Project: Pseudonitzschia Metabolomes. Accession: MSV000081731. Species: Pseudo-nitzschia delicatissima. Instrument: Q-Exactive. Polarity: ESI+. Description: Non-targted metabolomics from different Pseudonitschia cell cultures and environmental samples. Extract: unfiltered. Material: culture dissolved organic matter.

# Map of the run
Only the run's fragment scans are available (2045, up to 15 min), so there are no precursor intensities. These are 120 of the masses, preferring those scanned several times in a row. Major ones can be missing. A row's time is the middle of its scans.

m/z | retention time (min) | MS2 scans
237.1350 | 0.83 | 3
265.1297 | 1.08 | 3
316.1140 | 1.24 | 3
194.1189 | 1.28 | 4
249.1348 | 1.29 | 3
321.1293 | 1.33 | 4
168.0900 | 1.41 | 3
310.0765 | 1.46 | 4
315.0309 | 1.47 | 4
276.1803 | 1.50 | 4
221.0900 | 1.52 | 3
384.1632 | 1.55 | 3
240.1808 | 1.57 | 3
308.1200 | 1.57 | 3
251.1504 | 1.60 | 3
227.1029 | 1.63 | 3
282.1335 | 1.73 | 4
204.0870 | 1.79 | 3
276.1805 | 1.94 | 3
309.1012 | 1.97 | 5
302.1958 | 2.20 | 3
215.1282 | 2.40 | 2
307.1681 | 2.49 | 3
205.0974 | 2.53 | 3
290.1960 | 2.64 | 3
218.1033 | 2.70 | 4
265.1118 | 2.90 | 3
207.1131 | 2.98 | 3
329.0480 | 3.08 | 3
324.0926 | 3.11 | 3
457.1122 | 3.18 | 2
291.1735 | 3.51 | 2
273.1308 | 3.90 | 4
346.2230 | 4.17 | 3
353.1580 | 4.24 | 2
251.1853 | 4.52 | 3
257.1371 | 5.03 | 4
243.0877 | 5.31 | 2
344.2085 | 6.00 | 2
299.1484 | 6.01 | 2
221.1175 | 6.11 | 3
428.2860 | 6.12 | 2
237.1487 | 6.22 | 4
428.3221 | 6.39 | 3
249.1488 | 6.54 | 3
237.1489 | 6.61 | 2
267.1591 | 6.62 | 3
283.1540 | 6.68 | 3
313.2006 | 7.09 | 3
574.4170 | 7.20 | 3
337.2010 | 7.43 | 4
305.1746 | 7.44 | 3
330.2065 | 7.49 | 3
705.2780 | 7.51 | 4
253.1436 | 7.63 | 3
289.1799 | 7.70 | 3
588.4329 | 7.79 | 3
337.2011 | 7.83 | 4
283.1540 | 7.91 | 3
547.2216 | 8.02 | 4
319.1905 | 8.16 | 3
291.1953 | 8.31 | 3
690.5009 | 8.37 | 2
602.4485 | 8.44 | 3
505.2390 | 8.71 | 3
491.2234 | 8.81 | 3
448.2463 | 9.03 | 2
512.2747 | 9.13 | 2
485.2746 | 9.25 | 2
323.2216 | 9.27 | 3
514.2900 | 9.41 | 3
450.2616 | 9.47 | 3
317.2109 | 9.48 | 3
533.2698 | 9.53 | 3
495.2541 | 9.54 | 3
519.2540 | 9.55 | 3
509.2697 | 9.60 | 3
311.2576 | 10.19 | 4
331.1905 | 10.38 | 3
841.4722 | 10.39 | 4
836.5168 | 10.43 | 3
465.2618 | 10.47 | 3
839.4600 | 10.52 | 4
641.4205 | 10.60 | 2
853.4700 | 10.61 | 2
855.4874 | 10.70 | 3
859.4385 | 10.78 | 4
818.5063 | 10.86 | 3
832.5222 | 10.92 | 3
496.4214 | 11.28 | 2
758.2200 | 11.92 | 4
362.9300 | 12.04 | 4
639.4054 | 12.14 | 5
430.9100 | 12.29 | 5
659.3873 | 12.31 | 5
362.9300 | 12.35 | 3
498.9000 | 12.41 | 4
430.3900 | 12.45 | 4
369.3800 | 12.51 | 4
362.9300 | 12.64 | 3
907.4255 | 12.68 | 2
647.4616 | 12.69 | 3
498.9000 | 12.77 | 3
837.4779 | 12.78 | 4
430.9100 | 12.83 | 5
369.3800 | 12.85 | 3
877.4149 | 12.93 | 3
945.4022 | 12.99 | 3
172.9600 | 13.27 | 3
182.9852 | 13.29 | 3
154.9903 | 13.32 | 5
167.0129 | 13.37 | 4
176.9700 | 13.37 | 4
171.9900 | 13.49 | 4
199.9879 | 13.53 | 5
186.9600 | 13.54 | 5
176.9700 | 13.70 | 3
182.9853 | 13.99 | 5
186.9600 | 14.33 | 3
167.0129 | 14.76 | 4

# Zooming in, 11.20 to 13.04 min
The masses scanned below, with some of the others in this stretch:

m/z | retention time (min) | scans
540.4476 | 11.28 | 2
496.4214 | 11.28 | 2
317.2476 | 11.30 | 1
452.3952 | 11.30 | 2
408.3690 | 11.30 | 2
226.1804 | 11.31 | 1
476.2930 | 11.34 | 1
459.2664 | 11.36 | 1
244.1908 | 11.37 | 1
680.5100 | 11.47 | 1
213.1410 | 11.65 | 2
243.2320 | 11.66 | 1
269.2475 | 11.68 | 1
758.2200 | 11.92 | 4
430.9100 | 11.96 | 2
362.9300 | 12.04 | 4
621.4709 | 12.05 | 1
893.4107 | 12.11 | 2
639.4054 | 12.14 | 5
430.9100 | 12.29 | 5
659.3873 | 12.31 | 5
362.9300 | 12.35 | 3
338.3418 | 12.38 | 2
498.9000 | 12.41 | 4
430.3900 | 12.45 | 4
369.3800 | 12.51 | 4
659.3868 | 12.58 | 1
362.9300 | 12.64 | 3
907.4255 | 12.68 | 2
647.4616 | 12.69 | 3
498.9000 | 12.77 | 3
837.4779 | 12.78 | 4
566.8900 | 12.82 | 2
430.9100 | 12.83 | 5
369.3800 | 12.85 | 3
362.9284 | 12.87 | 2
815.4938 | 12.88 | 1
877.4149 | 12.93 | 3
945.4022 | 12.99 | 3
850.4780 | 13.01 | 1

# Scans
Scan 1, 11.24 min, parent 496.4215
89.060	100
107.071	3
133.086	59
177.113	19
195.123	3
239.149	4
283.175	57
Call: C26H58NO7+; most likely C26H54O7 as [M+NH4]+. No structure assigned. (p = 0.92). Class: Organooxygen compounds.
Fragment ions: 283.175: C12H27O7+

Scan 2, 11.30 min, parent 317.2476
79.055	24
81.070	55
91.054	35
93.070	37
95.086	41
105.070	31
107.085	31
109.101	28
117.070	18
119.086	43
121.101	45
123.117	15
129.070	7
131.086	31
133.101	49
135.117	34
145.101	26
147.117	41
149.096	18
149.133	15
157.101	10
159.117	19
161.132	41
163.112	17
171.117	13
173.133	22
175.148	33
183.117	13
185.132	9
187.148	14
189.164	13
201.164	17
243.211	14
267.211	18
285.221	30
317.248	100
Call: The ion is C21H33O2+. (p = 1.00).
Fragment ions: 79.055: C6H7+ | 81.070: C6H9+ | 91.054: C7H7+ | 93.070: C7H9+ | 95.086: C7H11+ | 105.070: C8H9+ | 107.085: C8H11+ | 109.101: C8H13+ | 117.070: C9H9+ | 119.086: C9H11+ | 121.101: C9H13+ | 123.117: C9H15+ | 129.070: C10H9+ | 131.086: C10H11+ | 133.101: C10H13+ | 135.117: C10H15+ | 145.101: C11H13+ | 147.117: C11H15+ | 149.096: C10H13O+ | 149.133: C11H17+ | 157.101: C12H13+ | 159.117: C12H15+ | 161.132: C12H17+ | 163.112: C11H15O+ | 171.117: C13H15+ | 173.133: C13H17+ | 175.148: C13H19+ | 185.132: C14H17+ | 187.148: C14H19+ | 189.164: C14H21+ | 201.164: C15H21+ | 243.211: C18H27+ (C3H6O2 lost) | 267.211: C20H27+ | 285.221: C20H29O+ (CH4O lost) | 317.248: C21H33O2+ precursor

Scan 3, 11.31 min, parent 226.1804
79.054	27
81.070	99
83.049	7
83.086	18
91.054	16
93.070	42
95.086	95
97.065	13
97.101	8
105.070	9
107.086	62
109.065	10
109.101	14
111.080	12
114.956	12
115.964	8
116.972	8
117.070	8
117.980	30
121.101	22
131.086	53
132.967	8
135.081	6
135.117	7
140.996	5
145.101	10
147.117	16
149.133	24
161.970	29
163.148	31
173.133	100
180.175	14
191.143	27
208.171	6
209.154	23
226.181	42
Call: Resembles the [M+H-H2O]+ spectrum of Brassylic acid (O=C(O)CCCCCCCCCCCC(=O)O, m/z 227.1642); the precursor differs by +HN -O. 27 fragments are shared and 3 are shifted. Ion formula C13H24NO2+. The scaffold is a hypothesis.
Fragment ions: 79.054: C6H7+ | 81.070: C6H9+ | 83.049: C5H7O+ | 83.086: C6H11+ | 91.054: C7H7+ | 93.070: C7H9+ | 95.086: C7H11+ | 97.065: C6H9O+ | 97.101: C7H13+ | 105.070: C8H9+ | 107.086: C8H11+ | 109.101: C8H13+ | 111.080: C7H11O+ | 117.070: C9H9+ | 121.101: C9H13+ | 131.086: C10H11+ | 135.117: C10H15+ (C3H9NO2 lost) | 145.101: C11H13+ | 147.117: C11H15+ | 149.133: C11H17+ (C2H7NO2 lost) | 163.148: C12H19+ (CH5NO2 lost) | 173.133: C13H17+ (2 H2O + NH3 lost) | 180.175: C12H22N+ (CH2O2 lost) | 191.143: C13H19O+ (H2O + NH3 lost) | 208.171: C13H22NO+ (H2O lost) | 209.154: C13H21O2+ (NH3 lost) | 226.181: C13H24NO2+ precursor

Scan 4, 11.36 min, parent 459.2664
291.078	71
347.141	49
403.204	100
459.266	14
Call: Ion formula probably C27H40O4P+. (p = 0.54).
Fragment ions: 291.078: C15H16O4P+ | 347.141: C19H24O4P+ | 403.204: C23H32O4P+ (C4H8 lost) | 459.266: C27H40O4P+ precursor

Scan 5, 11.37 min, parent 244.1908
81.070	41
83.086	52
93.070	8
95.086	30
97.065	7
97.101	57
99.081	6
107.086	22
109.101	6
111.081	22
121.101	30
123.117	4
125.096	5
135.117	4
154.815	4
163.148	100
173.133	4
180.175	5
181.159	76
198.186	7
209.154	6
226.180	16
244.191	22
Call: The ion is C13H26NO3+. (p = 1.00).
Fragment ions: 81.070: C6H9+ | 83.086: C6H11+ | 93.070: C7H9+ | 95.086: C7H11+ | 97.065: C6H9O+ | 97.101: C7H13+ | 99.081: C6H11O+ | 107.086: C8H11+ | 109.101: C8H13+ | 111.081: C7H11O+ | 121.101: C9H13+ | 123.117: C9H15+ | 125.096: C8H13O+ | 163.148: C12H19+ | 180.175: C12H22N+ (CH2O2 + H2O lost) | 181.159: C12H21O+ (CH5NO2 lost) | 198.186: C12H24NO+ (CH2O2 lost) | 209.154: C13H21O2+ (H2O + NH3 lost) | 226.180: C13H24NO2+ (H2O lost) | 244.191: C13H26NO3+ precursor

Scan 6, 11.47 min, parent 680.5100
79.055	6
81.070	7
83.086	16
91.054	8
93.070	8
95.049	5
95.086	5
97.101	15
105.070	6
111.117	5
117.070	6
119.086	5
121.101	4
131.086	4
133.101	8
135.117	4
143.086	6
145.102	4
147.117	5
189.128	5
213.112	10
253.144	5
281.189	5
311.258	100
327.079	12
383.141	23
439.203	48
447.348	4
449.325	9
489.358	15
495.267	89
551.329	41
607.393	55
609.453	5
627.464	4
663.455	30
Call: Ion formula probably C39H70NO8+. Some main peaks are unassigned, so the spectrum may be mixed.

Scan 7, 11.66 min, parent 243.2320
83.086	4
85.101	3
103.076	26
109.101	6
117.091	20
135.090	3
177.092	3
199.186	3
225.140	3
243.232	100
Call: C15H31O2+; most likely C15H30O2 as [M+H]+. No structure assigned. (p = 0.99).
Fragment ions: 83.086: C6H11+ | 85.101: C6H13+ | 103.076: C5H11O2+ | 109.101: C8H13+ | 117.091: C6H13O2+ | 243.232: C15H31O2+ precursor
Ranked candidates for C15H30O2 [M+H]+: Methyl tetradecanoate, CCCCCCCCCCCCCC(=O)OC: 0.49 | Ethyl tridecanoate, CCCCCCCCCCCCC(=O)OCC: 0.10 | 8-methylnonyl 3-methylbutanoate, CC(C)CCCCCCCOC(=O)CC(C)C: 0.07 | none of these: 0.34

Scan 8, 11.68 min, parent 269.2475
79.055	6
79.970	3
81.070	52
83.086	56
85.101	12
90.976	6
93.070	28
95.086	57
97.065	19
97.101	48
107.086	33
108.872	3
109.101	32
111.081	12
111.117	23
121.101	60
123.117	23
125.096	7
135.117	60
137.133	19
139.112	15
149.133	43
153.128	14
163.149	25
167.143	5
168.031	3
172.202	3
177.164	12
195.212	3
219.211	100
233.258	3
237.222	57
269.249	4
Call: The ion is C17H33O2+. (p = 1.00).
Fragment ions: 79.055: C6H7+ | 81.070: C6H9+ | 83.086: C6H11+ | 85.101: C6H13+ | 93.070: C7H9+ | 95.086: C7H11+ | 97.065: C6H9O+ | 97.101: C7H13+ | 107.086: C8H11+ | 109.101: C8H13+ | 111.081: C7H11O+ | 111.117: C8H15+ | 121.101: C9H13+ | 123.117: C9H15+ | 125.096: C8H13O+ | 135.117: C10H15+ | 137.133: C10H17+ | 139.112: C9H15O+ | 153.128: C10H17O+ | 167.143: C11H19O+ | 219.211: C16H27+ | 237.222: C16H29O+ (CH4O lost) | 269.249: C17H33O2+ precursor
Ranked candidates for C17H34O3 [M+H-H2O]+: methyl 7-hydroxyhexadecanoate, CCCCCCCCCC(O)CCCCCC(=O)OC: 0.07 | methyl 10-hydroxyhexadecanoate, CCCCCCC(O)CCCCCCCCC(=O)OC: 0.07 | methyl 8-hydroxyhexadecanoate, CCCCCCCCC(O)CCCCCCC(=O)OC: 0.06 | methyl 6-hydroxyhexadecanoate, CCCCCCCCCCC(O)CCCCC(=O)OC: 0.05 | methyl 9-hydroxyhexadecanoate, CCCCCCCC(O)CCCCCCCC(=O)OC: 0.03 | none of these: 0.72

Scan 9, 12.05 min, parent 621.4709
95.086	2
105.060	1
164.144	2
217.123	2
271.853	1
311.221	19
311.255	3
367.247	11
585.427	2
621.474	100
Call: Fragments with one fitting formula: 164.144 C11H18N+, 95.086 C7H11+.

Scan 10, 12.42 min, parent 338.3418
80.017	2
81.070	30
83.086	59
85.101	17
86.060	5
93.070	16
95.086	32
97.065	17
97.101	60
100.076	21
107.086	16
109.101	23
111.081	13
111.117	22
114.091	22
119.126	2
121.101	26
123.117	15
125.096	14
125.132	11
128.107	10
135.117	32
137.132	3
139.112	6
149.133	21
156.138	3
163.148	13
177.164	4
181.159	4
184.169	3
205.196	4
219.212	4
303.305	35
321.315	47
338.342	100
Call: C22H44NO+; most likely C22H43NO as [M+H]+. No structure assigned. (p = 0.95).
Fragment ions: 81.070: C6H9+ | 83.086: C6H11+ | 85.101: C6H13+ | 86.060: C4H8NO+ | 93.070: C7H9+ | 95.086: C7H11+ | 97.065: C6H9O+ | 97.101: C7H13+ | 100.076: C5H10NO+ | 107.086: C8H11+ | 109.101: C8H13+ | 111.081: C7H11O+ | 111.117: C8H15+ | 114.091: C6H12NO+ | 121.101: C9H13+ | 123.117: C9H15+ | 125.096: C8H13O+ | 125.132: C9H17+ | 128.107: C7H14NO+ | 135.117: C10H15+ | 137.132: C10H17+ | 139.112: C9H15O+ | 149.133: C11H17+ | 156.138: C9H18NO+ | 163.148: C12H19+ | 177.164: C13H21+ | 181.159: C12H21O+ | 184.169: C11H22NO+ | 303.305: C22H39+ (H2O + NH3 lost) | 321.315: C22H41O+ (NH3 lost) | 338.342: C22H44NO+ precursor

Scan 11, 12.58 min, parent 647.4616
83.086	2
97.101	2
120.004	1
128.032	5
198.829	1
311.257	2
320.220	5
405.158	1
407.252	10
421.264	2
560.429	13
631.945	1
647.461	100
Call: C35H64N2NaO7+; most likely C35H64N2O7 as [M+Na]+. No structure assigned. (p = 0.96).
Fragment ions: 83.086: C6H11+ | 97.101: C7H13+ | 128.032: C3H7NNaO3+ | 311.257: C17H36NaO3+ | 320.220: C17H31NNaO3+ | 407.252: C20H36N2NaO5+ | 560.429: C32H59NNaO5+ (C3H5NO2 lost) | 647.461: C35H64N2NaO7+ precursor
Ranked candidates for C35H64N2O7 [M+Na]+: CCCCCC=CCCCCCCCC(=O)OC(CCCCCCC)CCCCCCC(=O)NCC(=O)NC(CO)C(=O)O: 0.25 | CC(C)CCCCCCCC=CCCC(=O)OC(CCCCCCCCCC(C)C)CC(=O)NCC(=O)NC(CO)C(=O)O (in silico): 0.11 | none of these: 0.64

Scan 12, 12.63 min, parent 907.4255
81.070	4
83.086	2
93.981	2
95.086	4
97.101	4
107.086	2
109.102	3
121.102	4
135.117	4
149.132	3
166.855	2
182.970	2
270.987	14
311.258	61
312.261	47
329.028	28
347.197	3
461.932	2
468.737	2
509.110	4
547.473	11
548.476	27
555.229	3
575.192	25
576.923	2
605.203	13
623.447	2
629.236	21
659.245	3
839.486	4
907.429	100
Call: Fragments with one fitting formula: 135.117 C10H15+, 121.102 C9H13+, 109.102 C8H13+, 97.101 C7H13+, 95.086 C7H11+, 81.070 C6H9+.

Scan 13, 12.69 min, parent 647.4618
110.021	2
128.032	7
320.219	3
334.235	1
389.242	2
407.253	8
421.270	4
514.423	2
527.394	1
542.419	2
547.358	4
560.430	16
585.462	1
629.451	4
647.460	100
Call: C35H64N2NaO7+; most likely C35H64N2O7 as [M+Na]+. No structure assigned. (p = 0.98).
Fragment ions: 110.021: C3H5NNaO2+ | 128.032: C3H7NNaO3+ | 389.242: C20H34N2NaO4+ | 421.270: C23H37N2O5+ | 514.423: C31H57NNaO3+ | 542.419: C32H57NNaO4+ | 585.462: C34H62N2NaO4+ (CH2O3 lost) | 629.451: C35H62N2NaO6+ (H2O lost) | 647.460: C35H64N2NaO7+ precursor
Ranked candidates for C35H64N2O7 [M+Na]+: CCCCC=CCCCCCCCC(=O)OC(CCCCCCCC)CCCCCCC(=O)NCC(=O)NC(CO)C(=O)O: 0.22 | CC(C)CCCCCCCC=CCCC(=O)OC(CCCCCCCCCC(C)C)CC(=O)NCC(=O)NC(CO)C(=O)O (in silico): 0.09 | CCCCCC=CCCCCCCCC(=O)OC(CCCCCCC)CCCCCCC(=O)NCC(=O)NC(CO)C(=O)O: 0.05 | none of these: 0.64

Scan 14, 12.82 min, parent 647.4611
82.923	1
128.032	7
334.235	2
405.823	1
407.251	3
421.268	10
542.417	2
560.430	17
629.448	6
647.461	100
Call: C35H64N2NaO7+; most likely C35H64N2O7 as [M+Na]+. No structure assigned. (p = 0.99).
Fragment ions: 128.032: C3H7NNaO3+ | 334.235: C18H33NNaO3+ | 407.251: C20H36N2NaO5+ | 421.268: C21H38N2NaO5+ | 647.461: C35H64N2NaO7+ precursor
Ranked candidates for C35H64N2O7 [M+Na]+: CCCCC=CCCCCCCCC(=O)OC(CCCCCCCC)CCCCCCC(=O)NCC(=O)NC(CO)C(=O)O: 0.22 | CC(C)CCCCCCCC=CCCC(=O)OC(CCCCCCCCCC(C)C)CC(=O)NCC(=O)NC(CO)C(=O)O (in silico): 0.09 | CCCCCC=CCCCCCCCC(=O)OC(CCCCCCC)CCCCCCC(=O)NCC(=O)NC(CO)C(=O)O: 0.05 | none of these: 0.64

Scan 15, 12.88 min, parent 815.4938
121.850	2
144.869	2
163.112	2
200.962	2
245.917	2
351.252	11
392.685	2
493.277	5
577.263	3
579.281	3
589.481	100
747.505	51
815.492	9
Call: Ion formula probably C44H72NaO12+. (p = 0.54).
Fragment ions: 351.252: C19H36NaO4+ | 493.277: C25H42NaO8+ | 589.481: C35H66NaO5+ | 815.492: C44H72NaO12+ precursor
Ranked candidates for C44H72O12 [M+Na]+: Tetranactin, CCC1CC2CCC(O2)C(C)C(=O)OC(CC)CC2CCC(O2)C(C)C(=O)OC(CC)CC2CCC(O2)C(C)C(=O)OC(CC)CC2CCC(O2)C(C)C(=O)O1: 0.08 | CCC1CC2CCC(O2)C(C)C(=O)OC(C)CC2CCC(O2)C(C)C(=O)OC(C(C)C)CC2CCC(O2)C(C)C(=O)OC(CC)CC2CCC(O2)C(C)C(=O)O1: 0.04 | none of these: 0.88

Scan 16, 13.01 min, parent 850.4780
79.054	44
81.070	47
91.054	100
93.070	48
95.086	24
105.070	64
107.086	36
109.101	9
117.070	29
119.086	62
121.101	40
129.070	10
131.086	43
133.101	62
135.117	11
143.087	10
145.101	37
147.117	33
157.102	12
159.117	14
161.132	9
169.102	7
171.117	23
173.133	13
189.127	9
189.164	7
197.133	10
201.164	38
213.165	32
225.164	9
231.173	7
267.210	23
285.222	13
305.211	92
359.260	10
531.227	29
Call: Fragments with one fitting formula: 173.133 C13H17+, 171.117 C13H15+, 169.102 C13H13+, 161.132 C12H17+, 159.117 C12H15+, 157.102 C12H13+, 147.117 C11H15+, 145.101 C11H13+, 135.117 C10H15+, 133.101 C10H13+, 131.086 C10H11+, 129.070 C10H9+, 121.101 C9H13+, 119.086 C9H11+, 117.070 C9H9+, 109.101 C8H13+, 107.086 C8H11+, 105.070 C8H9+, 95.086 C7H11+, 93.070 C7H9+, 91.054 C7H7+, 81.070 C6H9+, 79.054 C6H7+. Often a marker: 91.054 (benzyl or tropylium); isomers are possible.

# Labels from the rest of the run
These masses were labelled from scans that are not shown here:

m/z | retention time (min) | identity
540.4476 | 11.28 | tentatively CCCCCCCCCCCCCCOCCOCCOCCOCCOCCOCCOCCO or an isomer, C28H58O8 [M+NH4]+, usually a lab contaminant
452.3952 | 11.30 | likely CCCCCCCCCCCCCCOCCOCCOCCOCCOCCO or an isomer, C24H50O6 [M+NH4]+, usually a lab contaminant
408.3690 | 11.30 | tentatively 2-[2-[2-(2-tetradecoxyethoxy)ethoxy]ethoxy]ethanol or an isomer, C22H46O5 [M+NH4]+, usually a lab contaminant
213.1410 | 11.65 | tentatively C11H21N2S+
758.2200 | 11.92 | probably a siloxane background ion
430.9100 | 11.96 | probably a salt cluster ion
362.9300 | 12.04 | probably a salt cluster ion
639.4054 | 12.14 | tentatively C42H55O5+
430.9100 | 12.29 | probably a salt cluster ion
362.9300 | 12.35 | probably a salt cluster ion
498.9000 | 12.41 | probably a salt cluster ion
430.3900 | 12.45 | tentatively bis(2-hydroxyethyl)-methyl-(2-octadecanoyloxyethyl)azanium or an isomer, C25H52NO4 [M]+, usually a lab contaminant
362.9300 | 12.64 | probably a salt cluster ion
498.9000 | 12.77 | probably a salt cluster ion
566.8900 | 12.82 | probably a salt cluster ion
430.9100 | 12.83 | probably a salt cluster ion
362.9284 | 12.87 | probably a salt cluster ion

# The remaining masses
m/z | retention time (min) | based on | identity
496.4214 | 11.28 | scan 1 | probably C26H54O7 [M+NH4]+, in a PEG-type series, so probably a contaminant
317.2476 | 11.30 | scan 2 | C21H33O2+
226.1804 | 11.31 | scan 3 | C13H24NO2+
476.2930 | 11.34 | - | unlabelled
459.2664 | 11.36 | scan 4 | tentatively C27H40O4P+
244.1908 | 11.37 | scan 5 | C13H26NO3+
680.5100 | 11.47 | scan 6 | tentatively C39H70NO8+ (the spectrum may be mixed)
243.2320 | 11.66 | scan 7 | probably C15H30O2 [M+H]+
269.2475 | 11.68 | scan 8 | C17H33O2+
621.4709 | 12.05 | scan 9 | unlabelled
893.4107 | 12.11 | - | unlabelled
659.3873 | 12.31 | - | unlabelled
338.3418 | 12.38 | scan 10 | probably C22H43NO [M+H]+
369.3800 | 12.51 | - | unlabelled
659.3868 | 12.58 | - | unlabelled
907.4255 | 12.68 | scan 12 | unlabelled
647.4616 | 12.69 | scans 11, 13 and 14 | probably C35H64N2O7 [M+Na]+
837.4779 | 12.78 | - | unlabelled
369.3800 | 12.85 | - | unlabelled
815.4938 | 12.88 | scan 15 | tentatively C44H72NaO12+
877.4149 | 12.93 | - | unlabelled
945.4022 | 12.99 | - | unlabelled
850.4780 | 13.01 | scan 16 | unlabelled